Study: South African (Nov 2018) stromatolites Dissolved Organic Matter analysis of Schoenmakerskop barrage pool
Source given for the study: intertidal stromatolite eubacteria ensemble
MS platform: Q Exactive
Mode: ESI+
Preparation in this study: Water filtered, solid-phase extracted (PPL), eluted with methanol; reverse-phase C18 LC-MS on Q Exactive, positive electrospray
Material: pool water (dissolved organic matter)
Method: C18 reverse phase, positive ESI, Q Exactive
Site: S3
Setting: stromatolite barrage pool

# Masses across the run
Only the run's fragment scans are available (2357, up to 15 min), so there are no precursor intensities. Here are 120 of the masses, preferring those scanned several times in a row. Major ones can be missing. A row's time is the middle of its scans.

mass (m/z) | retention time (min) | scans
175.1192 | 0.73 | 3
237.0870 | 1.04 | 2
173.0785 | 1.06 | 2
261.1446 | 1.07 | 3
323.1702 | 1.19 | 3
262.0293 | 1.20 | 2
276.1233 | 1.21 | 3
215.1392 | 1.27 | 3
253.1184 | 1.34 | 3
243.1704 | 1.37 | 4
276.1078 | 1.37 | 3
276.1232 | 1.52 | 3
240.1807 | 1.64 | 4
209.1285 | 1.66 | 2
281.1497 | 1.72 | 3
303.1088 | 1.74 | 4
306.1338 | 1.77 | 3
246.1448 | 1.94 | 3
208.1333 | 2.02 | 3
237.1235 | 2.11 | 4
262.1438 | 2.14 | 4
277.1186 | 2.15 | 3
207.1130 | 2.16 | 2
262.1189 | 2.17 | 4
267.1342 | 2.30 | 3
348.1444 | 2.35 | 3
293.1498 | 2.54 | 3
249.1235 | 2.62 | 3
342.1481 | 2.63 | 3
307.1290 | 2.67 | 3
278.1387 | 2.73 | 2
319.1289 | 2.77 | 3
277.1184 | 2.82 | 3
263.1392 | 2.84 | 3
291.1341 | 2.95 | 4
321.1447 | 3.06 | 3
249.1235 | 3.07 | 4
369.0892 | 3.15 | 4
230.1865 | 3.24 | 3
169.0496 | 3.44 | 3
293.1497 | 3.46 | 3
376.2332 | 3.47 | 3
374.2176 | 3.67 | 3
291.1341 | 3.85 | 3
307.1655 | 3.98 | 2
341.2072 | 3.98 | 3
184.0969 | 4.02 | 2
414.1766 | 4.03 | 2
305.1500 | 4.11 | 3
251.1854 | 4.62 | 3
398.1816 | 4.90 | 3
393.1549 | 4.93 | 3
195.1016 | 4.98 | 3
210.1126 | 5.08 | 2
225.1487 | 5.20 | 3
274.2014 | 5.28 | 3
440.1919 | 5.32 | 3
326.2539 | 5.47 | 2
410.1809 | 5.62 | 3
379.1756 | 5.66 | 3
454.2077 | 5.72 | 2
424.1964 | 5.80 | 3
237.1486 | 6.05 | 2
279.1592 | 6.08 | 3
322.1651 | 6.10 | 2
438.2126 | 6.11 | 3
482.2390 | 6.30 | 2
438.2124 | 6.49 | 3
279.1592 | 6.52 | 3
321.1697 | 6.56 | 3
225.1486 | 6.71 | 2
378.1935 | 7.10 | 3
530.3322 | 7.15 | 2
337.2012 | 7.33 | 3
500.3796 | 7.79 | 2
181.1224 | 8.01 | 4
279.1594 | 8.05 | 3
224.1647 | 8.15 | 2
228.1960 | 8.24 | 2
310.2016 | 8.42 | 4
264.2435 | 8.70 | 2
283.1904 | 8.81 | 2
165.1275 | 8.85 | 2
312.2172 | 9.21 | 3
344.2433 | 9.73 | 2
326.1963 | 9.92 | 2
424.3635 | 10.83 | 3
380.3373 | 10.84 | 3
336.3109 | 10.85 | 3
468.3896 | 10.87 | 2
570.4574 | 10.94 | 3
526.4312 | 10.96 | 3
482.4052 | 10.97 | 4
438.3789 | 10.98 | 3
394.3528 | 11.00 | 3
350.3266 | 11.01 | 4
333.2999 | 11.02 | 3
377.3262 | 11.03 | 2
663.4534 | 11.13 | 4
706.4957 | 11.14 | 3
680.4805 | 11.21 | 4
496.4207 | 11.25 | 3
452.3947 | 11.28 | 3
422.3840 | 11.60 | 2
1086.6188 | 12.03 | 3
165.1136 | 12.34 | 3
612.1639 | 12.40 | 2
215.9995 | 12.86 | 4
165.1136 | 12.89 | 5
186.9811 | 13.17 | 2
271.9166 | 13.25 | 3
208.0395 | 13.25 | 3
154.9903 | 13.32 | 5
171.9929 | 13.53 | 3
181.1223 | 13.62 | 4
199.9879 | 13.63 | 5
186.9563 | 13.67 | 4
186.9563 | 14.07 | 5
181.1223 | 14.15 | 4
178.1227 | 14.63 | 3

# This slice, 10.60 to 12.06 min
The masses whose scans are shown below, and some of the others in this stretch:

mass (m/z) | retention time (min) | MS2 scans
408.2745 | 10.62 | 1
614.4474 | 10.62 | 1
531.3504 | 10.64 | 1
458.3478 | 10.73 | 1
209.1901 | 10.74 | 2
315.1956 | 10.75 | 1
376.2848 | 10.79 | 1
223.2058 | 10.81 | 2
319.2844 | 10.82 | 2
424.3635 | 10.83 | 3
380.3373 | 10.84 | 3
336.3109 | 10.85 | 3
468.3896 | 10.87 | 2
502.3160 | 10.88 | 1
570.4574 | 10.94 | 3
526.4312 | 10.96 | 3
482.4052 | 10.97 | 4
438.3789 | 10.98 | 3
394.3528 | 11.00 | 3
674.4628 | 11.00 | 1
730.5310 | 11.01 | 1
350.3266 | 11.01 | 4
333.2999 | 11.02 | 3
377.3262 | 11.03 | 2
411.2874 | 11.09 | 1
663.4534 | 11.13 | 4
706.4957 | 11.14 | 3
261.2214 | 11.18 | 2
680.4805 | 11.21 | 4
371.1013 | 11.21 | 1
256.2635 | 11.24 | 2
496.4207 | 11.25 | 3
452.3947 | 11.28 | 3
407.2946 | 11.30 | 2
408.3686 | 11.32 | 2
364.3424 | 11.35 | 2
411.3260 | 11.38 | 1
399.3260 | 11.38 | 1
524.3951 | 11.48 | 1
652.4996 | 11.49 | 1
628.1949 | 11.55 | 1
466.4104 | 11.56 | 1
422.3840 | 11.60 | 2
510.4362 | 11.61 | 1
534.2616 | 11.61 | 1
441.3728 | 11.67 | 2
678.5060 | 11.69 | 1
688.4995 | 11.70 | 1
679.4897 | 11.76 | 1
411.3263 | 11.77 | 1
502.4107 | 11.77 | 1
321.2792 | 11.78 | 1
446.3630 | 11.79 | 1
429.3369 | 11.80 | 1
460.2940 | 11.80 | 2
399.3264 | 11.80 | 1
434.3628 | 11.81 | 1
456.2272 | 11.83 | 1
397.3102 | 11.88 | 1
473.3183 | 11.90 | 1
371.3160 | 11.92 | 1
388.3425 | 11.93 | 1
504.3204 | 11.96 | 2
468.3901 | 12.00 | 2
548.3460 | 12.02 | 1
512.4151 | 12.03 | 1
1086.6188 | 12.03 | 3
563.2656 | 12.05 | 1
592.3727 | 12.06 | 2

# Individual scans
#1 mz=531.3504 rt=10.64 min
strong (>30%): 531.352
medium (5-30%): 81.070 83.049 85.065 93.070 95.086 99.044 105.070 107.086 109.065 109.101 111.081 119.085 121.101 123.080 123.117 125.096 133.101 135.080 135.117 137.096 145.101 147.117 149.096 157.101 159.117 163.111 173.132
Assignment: Best ion formula, uncertain: C32H51O4S+.
Peak assignments: 81.070 C6H9+; 83.049 C5H7O+; 85.065 C5H9O+; 93.070 C7H9+; 95.086 C7H11+; 99.044 C5H7O2+; 105.070 C8H9+; 107.086 C8H11+; 109.065 C7H9O+; 109.101 C8H13+; 111.081 C7H11O+; 119.085 C9H11+; 123.080 C8H11O+; 123.117 C9H15+; 125.096 C8H13O+; 135.080 C9H11O+; 135.117 C10H15+; 137.096 C9H13O+; 145.101 C11H13+; 147.117 C11H15+; 149.096 C10H13O+; 157.101 C12H13+; 159.117 C12H15+; 163.111 C11H15O+; 173.132 C13H17+; 531.352 C32H51O4S+ precursor

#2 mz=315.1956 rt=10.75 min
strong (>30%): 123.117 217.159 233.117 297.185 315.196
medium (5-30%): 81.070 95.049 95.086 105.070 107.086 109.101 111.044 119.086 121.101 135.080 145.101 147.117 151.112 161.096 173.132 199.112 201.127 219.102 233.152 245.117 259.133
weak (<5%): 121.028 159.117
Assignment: Composition C20H27O3+; not identified further.
Peak assignments: 81.070 C6H9+; 95.049 C6H7O+; 95.086 C7H11+; 105.070 C8H9+; 107.086 C8H11+; 109.101 C8H13+; 111.044 C6H7O2+; 119.086 C9H11+ loss of C11H16O3; 121.028 C7H5O2+ loss of C13H22O; 123.117 C9H15+ loss of C11H12O3; 135.080 C9H11O+ loss of C11H16O2; 145.101 C11H13+ loss of C9H14O3; 147.117 C11H15+ loss of C9H12O3; 151.112 C10H15O+ loss of C10H12O2; 159.117 C12H15+ loss of C8H12O3; 161.096 C11H13O+ loss of C9H14O2; 173.132 C13H17+ loss of C7H10O3; 199.112 C14H15O+ loss of C6H12O2; 201.127 C14H17O+ loss of C6H10O2; 217.159 C15H21O+ loss of C5H6O2; 219.102 C13H15O3+ loss of C7H12; 233.117 C14H17O3+ loss of C6H10; 245.117 C15H17O3+ loss of C5H10; 259.133 C16H19O3+ loss of C4H8; 297.185 C20H25O2+ loss of H2O; 315.196 C20H27O3+ precursor

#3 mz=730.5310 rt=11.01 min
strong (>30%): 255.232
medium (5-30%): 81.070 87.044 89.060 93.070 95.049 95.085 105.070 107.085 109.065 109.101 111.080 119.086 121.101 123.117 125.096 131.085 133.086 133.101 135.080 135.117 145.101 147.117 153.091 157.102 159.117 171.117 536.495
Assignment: Best ion formula, uncertain: C36H76NO13+. The call may need more than this one scan.
Ranked candidates for C36H72O13 [M+NH4]+: CCCCCCCCCCCCCC(=O)OCCOCCOCCOCCOCCOCCOCCOCCOCCOCCOCCO 0.34; other 0.66
Peak assignments: 81.070 C6H9+; 87.044 C4H7O2+; 89.060 C4H9O2+; 93.070 C7H9+; 95.049 C6H7O+; 95.085 C7H11+; 105.070 C8H9+; 107.085 C8H11+; 109.065 C7H9O+; 109.101 C8H13+; 111.080 C7H11O+; 119.086 C9H11+; 123.117 C9H15+; 125.096 C8H13O+; 131.085 C10H11+; 135.080 C9H11O+; 135.117 C10H15+; 145.101 C11H13+; 147.117 C11H15+; 153.091 C9H13O2+; 157.102 C12H13+; 159.117 C12H15+; 171.117 C13H15+; 255.232 C16H31O2+

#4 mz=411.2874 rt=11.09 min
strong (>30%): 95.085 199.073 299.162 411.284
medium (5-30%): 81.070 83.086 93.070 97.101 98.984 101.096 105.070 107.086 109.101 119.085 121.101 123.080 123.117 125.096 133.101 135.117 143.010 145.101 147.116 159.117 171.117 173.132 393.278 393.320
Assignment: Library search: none. Formula candidates: C20H44O6P+, score 0.76; C25H40NaO3+, score 0.16. If right, neutral C20H43O6P, [M+H]+. Assuming C20H44O6P+: assigned product ions: 299.162 C12H28O6P+, 199.073 C6H16O5P+, 173.132 C13H17+, 171.117 C13H15+, 159.117 C12H15+, 147.116 C11H15+, 145.101 C11H13+, 143.010 C2H8O5P+, 135.117 C10H15+, 125.096 C8H13O+, 123.117 C9H15+, 123.080 C8H11O+, 119.085 C9H11+, 109.101 C8H13+, 107.086 C8H11+, 105.070 C8H9+, 101.096 C6H13O+, 98.984 H4O4P+, 97.101 C7H13+, 95.085 C7H11+, 93.070 C7H9+, 83.086 C6H11+, 81.070 C6H9+.

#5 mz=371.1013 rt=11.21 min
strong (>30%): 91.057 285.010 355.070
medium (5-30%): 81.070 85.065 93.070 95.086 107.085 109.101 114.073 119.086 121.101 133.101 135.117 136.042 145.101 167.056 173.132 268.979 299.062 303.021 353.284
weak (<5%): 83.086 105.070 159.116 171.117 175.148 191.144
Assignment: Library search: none. No confident formula. Fragments with one fitting formula: 167.056 C6H7N4O2+, 145.101 C11H13+, 135.117 C10H15+, 119.086 C9H11+, 109.101 C8H13+, 107.085 C8H11+, 95.086 C7H11+, 93.070 C7H9+, 85.065 C5H9O+, 81.070 C6H9+.

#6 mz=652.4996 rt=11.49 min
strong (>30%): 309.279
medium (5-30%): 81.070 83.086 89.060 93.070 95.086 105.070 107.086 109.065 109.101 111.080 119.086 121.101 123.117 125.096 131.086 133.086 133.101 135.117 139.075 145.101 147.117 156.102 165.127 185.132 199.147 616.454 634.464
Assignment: Composition C34H70NO10+; not identified further. This scan alone may not settle the call.
Peak assignments: 81.070 C6H9+; 83.086 C6H11+; 93.070 C7H9+; 95.086 C7H11+; 105.070 C8H9+; 107.086 C8H11+; 109.065 C7H9O+; 109.101 C8H13+; 111.080 C7H11O+; 119.086 C9H11+; 123.117 C9H15+; 125.096 C8H13O+; 131.086 C10H11+; 135.117 C10H15+; 139.075 C8H11O2+; 145.101 C11H13+; 147.117 C11H15+; 156.102 C8H14NO2+; 165.127 C11H17O+; 185.132 C14H17+; 309.279 C20H37O2+

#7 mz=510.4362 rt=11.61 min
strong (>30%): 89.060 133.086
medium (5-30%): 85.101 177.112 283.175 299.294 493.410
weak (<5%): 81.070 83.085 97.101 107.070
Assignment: C27H60NO7+; most likely C27H56O7 as [M+NH4]+. No structure assigned.
Ranked candidates for C27H56O7 [M+NH4]+: CCCCCCCCCCCCCCCOCCOCCOCCOCCOCCOCCO 0.50; other 0.50
Peak assignments: 85.101 C6H13+; 97.101 C7H13+; 107.070 C4H11O3+; 283.175 C12H27O7+; 493.410 C27H57O7+ loss of NH3

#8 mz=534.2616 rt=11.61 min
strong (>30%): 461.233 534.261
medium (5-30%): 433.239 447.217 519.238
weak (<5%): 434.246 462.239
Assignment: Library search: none. Formula candidates: C28H41NO7P+, score 0.51. If right, neutral C28H40NO7P, [M+H]+.

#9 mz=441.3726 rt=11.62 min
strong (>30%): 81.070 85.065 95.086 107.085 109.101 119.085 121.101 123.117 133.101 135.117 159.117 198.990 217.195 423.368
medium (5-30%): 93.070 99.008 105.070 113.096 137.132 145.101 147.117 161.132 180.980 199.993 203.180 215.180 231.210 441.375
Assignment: Composition C30H49O2+; not identified further.
Peak assignments: 81.070 C6H9+; 85.065 C5H9O+; 93.070 C7H9+; 95.086 C7H11+; 105.070 C8H9+; 107.085 C8H11+; 109.101 C8H13+; 113.096 C7H13O+; 119.085 C9H11+; 123.117 C9H15+; 135.117 C10H15+; 137.132 C10H17+; 145.101 C11H13+; 147.117 C11H15+; 159.117 C12H15+; 161.132 C12H17+; 203.180 C15H23+; 215.180 C16H23+; 217.195 C16H25+; 231.210 C17H27+; 441.375 C30H49O2+ precursor

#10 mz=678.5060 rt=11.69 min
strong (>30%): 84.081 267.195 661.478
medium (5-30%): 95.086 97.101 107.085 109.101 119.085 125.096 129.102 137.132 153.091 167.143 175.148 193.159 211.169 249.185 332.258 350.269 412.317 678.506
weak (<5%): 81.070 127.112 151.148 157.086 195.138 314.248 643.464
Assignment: The ion is best explained as C38H68N3O7+.
Peak assignments: 81.070 C6H9+; 84.081 C5H10N+; 95.086 C7H11+; 97.101 C7H13+; 107.085 C8H11+; 109.101 C8H13+; 119.085 C9H11+; 125.096 C8H13O+; 127.112 C8H15O+; 129.102 C6H13N2O+; 137.132 C10H17+; 151.148 C11H19+; 153.091 C9H13O2+; 157.086 C8H13O3+; 167.143 C11H19O+; 175.148 C13H19+; 193.159 C13H21O+; 195.138 C12H19O2+; 211.169 C13H23O2+; 249.185 C16H25O2+; 267.195 C16H27O3+; 314.248 C21H32NO+; 332.258 C21H34NO2+; 350.269 C21H36NO3+; 412.317 C22H42N3O4+; 661.478 C38H65N2O7+ loss of NH3; 678.506 C38H68N3O7+ precursor

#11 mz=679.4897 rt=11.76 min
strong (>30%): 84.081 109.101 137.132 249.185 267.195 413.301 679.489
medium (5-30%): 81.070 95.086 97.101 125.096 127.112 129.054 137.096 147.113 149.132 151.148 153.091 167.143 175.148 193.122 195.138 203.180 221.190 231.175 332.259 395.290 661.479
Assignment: Best ion formula, uncertain: C38H67N2O8+.
Peak assignments: 81.070 C6H9+; 84.081 C5H10N+; 95.086 C7H11+; 97.101 C7H13+; 109.101 C8H13+; 125.096 C8H13O+; 127.112 C8H15O+; 129.054 C6H9O3+; 137.096 C9H13O+; 137.132 C10H17+; 147.113 C6H15N2O2+; 149.132 C11H17+; 151.148 C11H19+; 153.091 C9H13O2+; 167.143 C11H19O+; 175.148 C13H19+; 193.122 C12H17O2+; 195.138 C12H19O2+; 203.180 C15H23+; 221.190 C15H25O+; 231.175 C16H23O+; 249.185 C16H25O2+; 267.195 C16H27O3+; 332.259 C21H34NO2+; 395.290 C22H39N2O4+; 413.301 C22H41N2O5+; 661.479 C38H65N2O7+ loss of H2O; 679.489 C38H67N2O8+ precursor

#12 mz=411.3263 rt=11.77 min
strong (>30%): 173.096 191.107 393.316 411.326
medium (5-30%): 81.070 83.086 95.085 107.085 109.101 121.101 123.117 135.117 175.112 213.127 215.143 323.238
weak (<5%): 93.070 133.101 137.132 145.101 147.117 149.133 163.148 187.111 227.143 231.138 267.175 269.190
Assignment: Composition C28H43O2+; not identified further.
Peak assignments: 81.070 C6H9+; 83.086 C6H11+; 93.070 C7H9+; 95.085 C7H11+; 107.085 C8H11+; 109.101 C8H13+; 123.117 C9H15+; 135.117 C10H15+; 145.101 C11H13+; 149.133 C11H17+; 173.096 C12H13O+; 175.112 C12H15O+; 187.111 C13H15O+; 191.107 C12H15O2+; 213.127 C15H17O+ loss of C13H26O; 215.143 C15H19O+ loss of C13H24O; 267.175 C19H23O+ loss of C9H20O; 323.238 C23H31O+ loss of C5H12O; 393.316 C28H41O+ loss of H2O; 411.326 C28H43O2+ precursor

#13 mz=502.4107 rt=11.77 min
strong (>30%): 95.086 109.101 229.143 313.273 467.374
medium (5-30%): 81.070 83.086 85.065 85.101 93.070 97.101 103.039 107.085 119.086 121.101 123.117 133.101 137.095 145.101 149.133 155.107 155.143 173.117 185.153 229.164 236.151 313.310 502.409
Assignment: Composition C28H56NO6+; not identified further. Likely class: Glycerolipids.
Peak assignments: 81.070 C6H9+; 83.086 C6H11+; 85.065 C5H9O+; 85.101 C6H13+; 93.070 C7H9+; 95.086 C7H11+; 97.101 C7H13+; 103.039 C4H7O3+; 107.085 C8H11+; 109.101 C8H13+; 119.086 C9H11+; 123.117 C9H15+; 137.095 C9H13O+; 145.101 C11H13+; 149.133 C11H17+; 155.107 C9H15O2+; 155.143 C10H19O+; 173.117 C9H17O3+; 185.153 C11H21O2+; 229.143 C12H21O4+; 313.273 C19H37O3+ loss of C9H19NO3; 313.310 C20H41O2+ loss of C8H15NO4; 467.374 C28H51O5+ loss of H2O + NH3; 502.409 C28H56NO6+ precursor

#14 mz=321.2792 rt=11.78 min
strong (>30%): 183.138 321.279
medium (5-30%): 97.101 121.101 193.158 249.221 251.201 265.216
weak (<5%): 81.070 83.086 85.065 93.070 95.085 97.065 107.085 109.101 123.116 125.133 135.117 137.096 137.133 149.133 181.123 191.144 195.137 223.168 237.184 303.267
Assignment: C21H37O2+; most likely C21H36O2 as [M+H]+. No structure assigned.
Peak assignments: 81.070 C6H9+; 83.086 C6H11+; 85.065 C5H9O+; 93.070 C7H9+; 95.085 C7H11+; 97.065 C6H9O+; 97.101 C7H13+; 107.085 C8H11+; 109.101 C8H13+; 123.116 C9H15+ loss of C12H22O2; 125.133 C9H17+ loss of C12H20O2; 135.117 C10H15+ loss of C11H22O2; 137.096 C9H13O+ loss of C12H24O; 137.133 C10H17+ loss of C11H20O2; 149.133 C11H17+ loss of C10H20O2; 181.123 C11H17O2+ loss of C10H20; 183.138 C11H19O2+ loss of C10H18; 191.144 C13H19O+ loss of C8H18O; 193.158 C13H21O+ loss of C8H16O; 223.168 C14H23O2+ loss of C7H14; 237.184 C15H25O2+ loss of C6H12; 249.221 C17H29O+ loss of C4H8O; 251.201 C16H27O2+ loss of C5H10; 265.216 C17H29O2+ loss of C4H8; 303.267 C21H35O+ loss of H2O; 321.279 C21H37O2+ precursor

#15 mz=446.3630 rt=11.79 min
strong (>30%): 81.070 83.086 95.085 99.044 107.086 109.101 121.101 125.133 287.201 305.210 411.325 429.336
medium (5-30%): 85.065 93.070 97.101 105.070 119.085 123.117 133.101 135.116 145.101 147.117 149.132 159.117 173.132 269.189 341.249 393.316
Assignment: Composition C28H48NO3+; not identified further.
Peak assignments: 81.070 C6H9+; 83.086 C6H11+; 85.065 C5H9O+; 93.070 C7H9+; 95.085 C7H11+; 97.101 C7H13+; 99.044 C5H7O2+; 105.070 C8H9+; 107.086 C8H11+; 109.101 C8H13+; 119.085 C9H11+; 123.117 C9H15+; 125.133 C9H17+; 135.116 C10H15+; 145.101 C11H13+; 147.117 C11H15+; 149.132 C11H17+; 159.117 C12H15+; 173.132 C13H17+; 287.201 C19H27O2+ loss of C9H21NO; 305.210 C19H29O3+ loss of C9H19N; 393.316 C28H41O+ loss of 2 H2O + NH3; 411.325 C28H43O2+ loss of H2O + NH3; 429.336 C28H45O3+ loss of NH3

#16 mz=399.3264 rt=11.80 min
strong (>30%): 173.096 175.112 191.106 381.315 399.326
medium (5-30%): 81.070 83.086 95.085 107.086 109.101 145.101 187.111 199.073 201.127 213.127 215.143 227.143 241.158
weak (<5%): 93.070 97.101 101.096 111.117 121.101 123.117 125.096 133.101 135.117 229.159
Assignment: Composition C27H43O2+; not identified further.
Peak assignments: 81.070 C6H9+; 83.086 C6H11+; 95.085 C7H11+; 97.101 C7H13+; 107.086 C8H11+; 109.101 C8H13+; 111.117 C8H15+; 123.117 C9H15+; 145.101 C11H13+; 173.096 C12H13O+; 175.112 C12H15O+; 187.111 C13H15O+; 191.106 C12H15O2+; 201.127 C14H17O+ loss of C13H26O; 213.127 C15H17O+ loss of C12H26O; 215.143 C15H19O+ loss of C12H24O; 227.143 C16H19O+ loss of C11H24O; 229.159 C16H21O+ loss of C11H22O; 241.158 C17H21O+ loss of C10H22O; 381.315 C27H41O+ loss of H2O; 399.326 C27H43O2+ precursor

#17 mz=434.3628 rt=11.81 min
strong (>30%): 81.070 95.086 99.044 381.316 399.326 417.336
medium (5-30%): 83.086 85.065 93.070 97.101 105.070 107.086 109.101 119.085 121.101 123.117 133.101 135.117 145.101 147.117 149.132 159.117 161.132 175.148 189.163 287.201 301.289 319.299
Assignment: Composition C27H48NO3+; not identified further.
Peak assignments: 81.070 C6H9+; 83.086 C6H11+; 85.065 C5H9O+; 93.070 C7H9+; 95.086 C7H11+; 97.101 C7H13+; 99.044 C5H7O2+; 105.070 C8H9+; 107.086 C8H11+; 109.101 C8H13+; 119.085 C9H11+; 123.117 C9H15+; 135.117 C10H15+; 145.101 C11H13+; 147.117 C11H15+; 149.132 C11H17+; 159.117 C12H15+; 161.132 C12H17+; 175.148 C13H19+; 189.163 C14H21+; 301.289 C22H37+ loss of C5H11NO3; 319.299 C22H39O+ loss of C5H9NO2; 381.316 C27H41O+ loss of 2 H2O + NH3; 399.326 C27H43O2+ loss of H2O + NH3; 417.336 C27H45O3+ loss of NH3

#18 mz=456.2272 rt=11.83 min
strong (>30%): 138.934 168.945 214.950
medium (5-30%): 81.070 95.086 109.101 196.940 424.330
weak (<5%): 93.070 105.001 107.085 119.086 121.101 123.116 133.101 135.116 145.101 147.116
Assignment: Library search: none. No confident formula. Fragments with one fitting formula: 109.101 C8H13+, 95.086 C7H11+, 81.070 C6H9+.

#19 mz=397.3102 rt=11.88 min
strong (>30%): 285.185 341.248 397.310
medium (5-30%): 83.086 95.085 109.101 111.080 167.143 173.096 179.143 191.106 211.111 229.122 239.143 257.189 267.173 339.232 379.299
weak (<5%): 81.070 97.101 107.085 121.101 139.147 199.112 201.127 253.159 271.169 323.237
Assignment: Best ion formula, uncertain: C27H41O2+.
Peak assignments: 81.070 C6H9+; 83.086 C6H11+; 95.085 C7H11+; 97.101 C7H13+; 107.085 C8H11+; 109.101 C8H13+; 111.080 C7H11O+; 139.147 C10H19+; 167.143 C11H19O+; 173.096 C12H13O+; 179.143 C12H19O+; 191.106 C12H15O2+; 199.112 C14H15O+ loss of C13H26O; 201.127 C14H17O+ loss of C13H24O; 211.111 C15H15O+ loss of C12H26O; 229.122 C15H17O2+ loss of C12H24; 239.143 C17H19O+ loss of C10H22O; 253.159 C18H21O+ loss of C9H20O; 257.189 C18H25O+ loss of C9H16O; 271.169 C18H23O2+ loss of C9H18; 285.185 C19H25O2+ loss of C8H16; 323.237 C23H31O+ loss of C4H10O; 339.232 C23H31O2+ loss of C4H10; 341.248 C23H33O2+ loss of C4H8; 379.299 C27H39O+ loss of H2O; 397.310 C27H41O2+ precursor

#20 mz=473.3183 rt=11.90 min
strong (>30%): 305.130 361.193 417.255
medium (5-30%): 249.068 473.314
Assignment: C29H46O3P+; most likely C29H45O3P as [M+H]+. No structure assigned.
Ranked candidates for C29H45O3P [M+H]+: CC(C)(C)c1ccc(OP(C)(=O)Oc2ccc(C(C)(C)C)cc2C(C)(C)C)c(C(C)(C)C)c1 0.25; bis(2,4-ditert-butylphenyl) methyl phosphite, COP(Oc1ccc(C(C)(C)C)cc1C(C)(C)C)Oc1ccc(C(C)(C)C)cc1C(C)(C)C 0.14; Cc1cc(C(C)(C)C)c(OP(O)Oc2ccc(C(C)(C)C)cc2C(C)(C)C)c(C(C)(C)C)c1 0.11; other 0.50
Peak assignments: 249.068 C13H14O3P+; 305.130 C17H22O3P+ loss of C12H24; 361.193 C21H30O3P+ loss of C8H16; 417.255 C25H38O3P+ loss of C4H8; 473.314 C29H46O3P+ precursor

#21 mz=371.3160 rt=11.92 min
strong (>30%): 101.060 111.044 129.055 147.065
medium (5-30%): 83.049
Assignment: Level 2: Di(2-ethylhexyl) adipate | C22H42O4 | [M+H]+ | CCCCC(CC)COC(=O)CCCCC(=O)OCC(CC)CCCC Isomers are not excluded.
Peak assignments: 101.060 C5H9O2+; 111.044 C6H7O2+; 129.055 C6H9O3+; 147.065 C6H11O4+

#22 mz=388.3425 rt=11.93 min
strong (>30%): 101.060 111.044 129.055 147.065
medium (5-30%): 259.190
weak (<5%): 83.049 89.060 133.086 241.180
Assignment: Appears at about the same time as scan 21, and together they fit one molecule, C22H42O4, as [M+H]+ there and [M+NH4]+ here. That would make the ion C22H46NO4+.
Peak assignments: 101.060 C5H9O2+; 111.044 C6H7O2+; 129.055 C6H9O3+; 147.065 C6H11O4+; 259.190 C14H27O4+ loss of C8H19N

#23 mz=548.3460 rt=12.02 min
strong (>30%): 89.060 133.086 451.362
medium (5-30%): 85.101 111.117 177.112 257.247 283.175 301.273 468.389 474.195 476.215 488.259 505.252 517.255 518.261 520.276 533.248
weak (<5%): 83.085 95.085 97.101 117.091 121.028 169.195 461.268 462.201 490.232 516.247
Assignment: Tentatively CCCCCCCCCCCCOCCOCCOCCOCCOCCOCCOS(=O)(=O)O or a related isomer (C24H50O10S, [M+NH4]+).
Peak assignments: 83.085 C6H11+; 85.101 C6H13+; 89.060 C4H9O2+; 95.085 C7H11+; 97.101 C7H13+; 111.117 C8H15+; 121.028 C7H5O2+; 177.112 C8H17O4+; 257.247 C16H33O2+; 283.175 C12H27O7+; 301.273 C18H37O3+; 451.362 C24H51O7+ loss of H3NO3S

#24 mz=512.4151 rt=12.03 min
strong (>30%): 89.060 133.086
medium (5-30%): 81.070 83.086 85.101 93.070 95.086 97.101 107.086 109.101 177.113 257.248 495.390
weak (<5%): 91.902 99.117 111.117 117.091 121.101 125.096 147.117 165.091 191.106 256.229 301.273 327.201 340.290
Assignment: C26H58NO8+; most likely C26H54O8 as [M+NH4]+. No structure assigned.
Peak assignments: 81.070 C6H9+; 83.086 C6H11+; 85.101 C6H13+; 89.060 C4H9O2+; 93.070 C7H9+; 95.086 C7H11+; 97.101 C7H13+; 99.117 C7H15+; 107.086 C8H11+; 109.101 C8H13+; 111.117 C8H15+; 147.117 C11H15+; 177.113 C8H17O4+; 257.248 C16H33O2+; 327.201 C14H31O8+ loss of C12H27N; 495.390 C26H55O8+ loss of NH3

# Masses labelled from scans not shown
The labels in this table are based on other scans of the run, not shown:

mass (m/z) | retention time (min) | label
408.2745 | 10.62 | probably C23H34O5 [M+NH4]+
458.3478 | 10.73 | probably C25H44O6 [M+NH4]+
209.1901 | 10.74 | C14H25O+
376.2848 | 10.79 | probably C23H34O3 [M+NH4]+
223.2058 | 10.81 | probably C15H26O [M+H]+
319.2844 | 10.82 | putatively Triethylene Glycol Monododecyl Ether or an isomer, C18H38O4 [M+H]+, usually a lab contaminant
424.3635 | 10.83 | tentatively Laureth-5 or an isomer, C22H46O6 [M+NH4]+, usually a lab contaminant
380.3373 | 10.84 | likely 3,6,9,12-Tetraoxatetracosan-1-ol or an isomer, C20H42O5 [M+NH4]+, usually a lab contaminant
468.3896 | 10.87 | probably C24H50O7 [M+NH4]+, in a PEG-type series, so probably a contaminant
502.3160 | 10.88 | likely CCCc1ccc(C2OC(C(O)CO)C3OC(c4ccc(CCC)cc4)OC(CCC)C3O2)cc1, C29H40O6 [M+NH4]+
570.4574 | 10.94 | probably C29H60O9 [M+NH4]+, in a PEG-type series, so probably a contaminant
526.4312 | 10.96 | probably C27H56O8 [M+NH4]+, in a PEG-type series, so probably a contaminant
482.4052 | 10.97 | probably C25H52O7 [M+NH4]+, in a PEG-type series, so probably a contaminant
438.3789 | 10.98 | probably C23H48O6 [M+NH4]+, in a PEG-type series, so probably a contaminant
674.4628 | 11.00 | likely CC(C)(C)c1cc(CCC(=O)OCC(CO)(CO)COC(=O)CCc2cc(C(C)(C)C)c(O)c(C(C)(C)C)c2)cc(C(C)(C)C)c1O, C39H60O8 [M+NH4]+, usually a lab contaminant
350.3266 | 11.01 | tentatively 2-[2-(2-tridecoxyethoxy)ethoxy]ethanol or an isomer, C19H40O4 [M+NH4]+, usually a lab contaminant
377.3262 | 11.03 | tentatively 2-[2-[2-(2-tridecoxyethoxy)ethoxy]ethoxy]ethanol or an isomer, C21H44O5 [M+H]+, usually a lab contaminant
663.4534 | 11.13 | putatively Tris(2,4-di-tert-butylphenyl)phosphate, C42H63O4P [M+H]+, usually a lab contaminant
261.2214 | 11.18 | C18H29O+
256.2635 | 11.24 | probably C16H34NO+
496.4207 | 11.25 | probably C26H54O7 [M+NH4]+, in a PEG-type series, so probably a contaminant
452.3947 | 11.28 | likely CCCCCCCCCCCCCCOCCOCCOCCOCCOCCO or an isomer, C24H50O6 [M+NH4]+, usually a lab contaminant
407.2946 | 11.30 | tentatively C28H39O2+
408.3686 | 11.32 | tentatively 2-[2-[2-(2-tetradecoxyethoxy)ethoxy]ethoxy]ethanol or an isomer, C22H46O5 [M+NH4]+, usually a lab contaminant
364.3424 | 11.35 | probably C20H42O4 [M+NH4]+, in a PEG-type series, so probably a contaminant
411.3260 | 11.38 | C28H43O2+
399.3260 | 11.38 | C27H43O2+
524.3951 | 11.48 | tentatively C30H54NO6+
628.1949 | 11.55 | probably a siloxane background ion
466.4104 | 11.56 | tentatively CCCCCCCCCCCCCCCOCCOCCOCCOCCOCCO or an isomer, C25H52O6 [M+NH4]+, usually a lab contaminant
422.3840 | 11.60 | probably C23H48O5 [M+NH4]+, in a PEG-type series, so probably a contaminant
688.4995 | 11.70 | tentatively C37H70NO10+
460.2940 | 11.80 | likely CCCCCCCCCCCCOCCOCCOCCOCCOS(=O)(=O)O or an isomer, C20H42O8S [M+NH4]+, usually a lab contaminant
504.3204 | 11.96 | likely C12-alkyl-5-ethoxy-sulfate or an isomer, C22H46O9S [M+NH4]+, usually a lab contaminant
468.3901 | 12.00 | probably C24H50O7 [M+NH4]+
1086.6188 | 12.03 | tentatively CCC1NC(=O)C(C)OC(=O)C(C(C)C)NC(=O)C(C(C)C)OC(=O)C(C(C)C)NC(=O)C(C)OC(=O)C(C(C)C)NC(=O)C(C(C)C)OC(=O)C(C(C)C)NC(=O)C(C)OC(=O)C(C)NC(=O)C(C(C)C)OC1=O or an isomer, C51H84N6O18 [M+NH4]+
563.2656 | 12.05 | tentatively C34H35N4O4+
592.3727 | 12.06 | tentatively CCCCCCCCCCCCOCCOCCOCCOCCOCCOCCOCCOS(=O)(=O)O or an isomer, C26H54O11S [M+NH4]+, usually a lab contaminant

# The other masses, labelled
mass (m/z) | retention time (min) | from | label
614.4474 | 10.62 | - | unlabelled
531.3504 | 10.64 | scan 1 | tentatively C32H51O4S+
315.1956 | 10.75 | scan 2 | C20H27O3+
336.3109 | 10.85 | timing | probably [M+NH4]+ of the molecule that gives 319.2844 (putatively Triethylene Glycol Monododecyl Ether or an isomer), usually a lab contaminant
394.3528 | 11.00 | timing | probably [M+NH4]+ of the molecule that gives 377.3262 (C21H44O5), usually a lab contaminant
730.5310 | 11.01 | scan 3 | tentatively C36H76NO13+
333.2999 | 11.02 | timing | probably [M+H]+ of the molecule that gives 350.3266 (tentatively 2-[2-(2-tridecoxyethoxy)ethoxy]ethanol or an isomer), usually a lab contaminant
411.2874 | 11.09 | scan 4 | unlabelled
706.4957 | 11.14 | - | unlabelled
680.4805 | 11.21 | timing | probably [M+NH4]+ of the molecule that gives 663.4534 (putatively Tris(2,4-di-tert-butylphenyl)phosphate), usually a lab contaminant
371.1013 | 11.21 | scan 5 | unlabelled
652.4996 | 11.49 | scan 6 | probably C34H70NO10+
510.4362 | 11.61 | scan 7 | probably C27H56O7 [M+NH4]+, in a PEG-type series, so probably a contaminant
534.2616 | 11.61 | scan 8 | unlabelled
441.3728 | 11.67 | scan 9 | C30H49O2+
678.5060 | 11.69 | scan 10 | C38H68N3O7+
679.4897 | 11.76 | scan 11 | tentatively C38H67N2O8+
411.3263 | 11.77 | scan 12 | C28H43O2+
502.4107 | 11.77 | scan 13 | C28H56NO6+
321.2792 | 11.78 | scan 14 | probably C21H36O2 [M+H]+
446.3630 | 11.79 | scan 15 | C28H48NO3+
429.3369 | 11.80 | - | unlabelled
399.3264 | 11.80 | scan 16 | C27H43O2+
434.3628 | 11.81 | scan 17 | C27H48NO3+
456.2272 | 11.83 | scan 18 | unlabelled
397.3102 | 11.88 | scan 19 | tentatively C27H41O2+
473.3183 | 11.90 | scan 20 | probably C29H45O3P [M+H]+
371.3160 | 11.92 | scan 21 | putatively Di(2-ethylhexyl) adipate, C22H42O4 [M+H]+, usually a lab contaminant
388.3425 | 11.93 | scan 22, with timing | probably [M+NH4]+ of the molecule that gives 371.3160 (putatively Di(2-ethylhexyl) adipate), usually a lab contaminant
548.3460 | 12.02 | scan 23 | tentatively CCCCCCCCCCCCOCCOCCOCCOCCOCCOCCOS(=O)(=O)O or an isomer, C24H50O10S [M+NH4]+, usually a lab contaminant
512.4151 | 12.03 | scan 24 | probably C26H54O8 [M+NH4]+

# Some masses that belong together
- At 10.82 min, 2 masses probably come from one molecule, putatively Triethylene Glycol Monododecyl Ether or an isomer (C18H38O4), usually a lab contaminant: 319.2844 [M+H]+ and 336.3109 [M+NH4]+.
- At 11.01 min, 2 masses probably come from one molecule, tentatively 2-[2-(2-tridecoxyethoxy)ethoxy]ethanol or an isomer (C19H40O4), usually a lab contaminant: 350.3266 [M+NH4]+ and 333.2999 [M+H]+.
- At 11.03 min, 2 masses probably come from one molecule, tentatively 2-[2-[2-(2-tridecoxyethoxy)ethoxy]ethoxy]ethanol or an isomer (C21H44O5), usually a lab contaminant: 377.3262 [M+H]+ and 394.3528 [M+NH4]+.
- At 11.13 min, 2 masses probably come from one molecule, putatively Tris(2,4-di-tert-butylphenyl)phosphate (C42H63O4P), usually a lab contaminant: 663.4534 [M+H]+ and 680.4805 [M+NH4]+.
- At 11.92 min, 2 masses probably come from one molecule, putatively Di(2-ethylhexyl) adipate (C22H42O4), usually a lab contaminant: 371.3160 [M+H]+ and 388.3425 [M+NH4]+.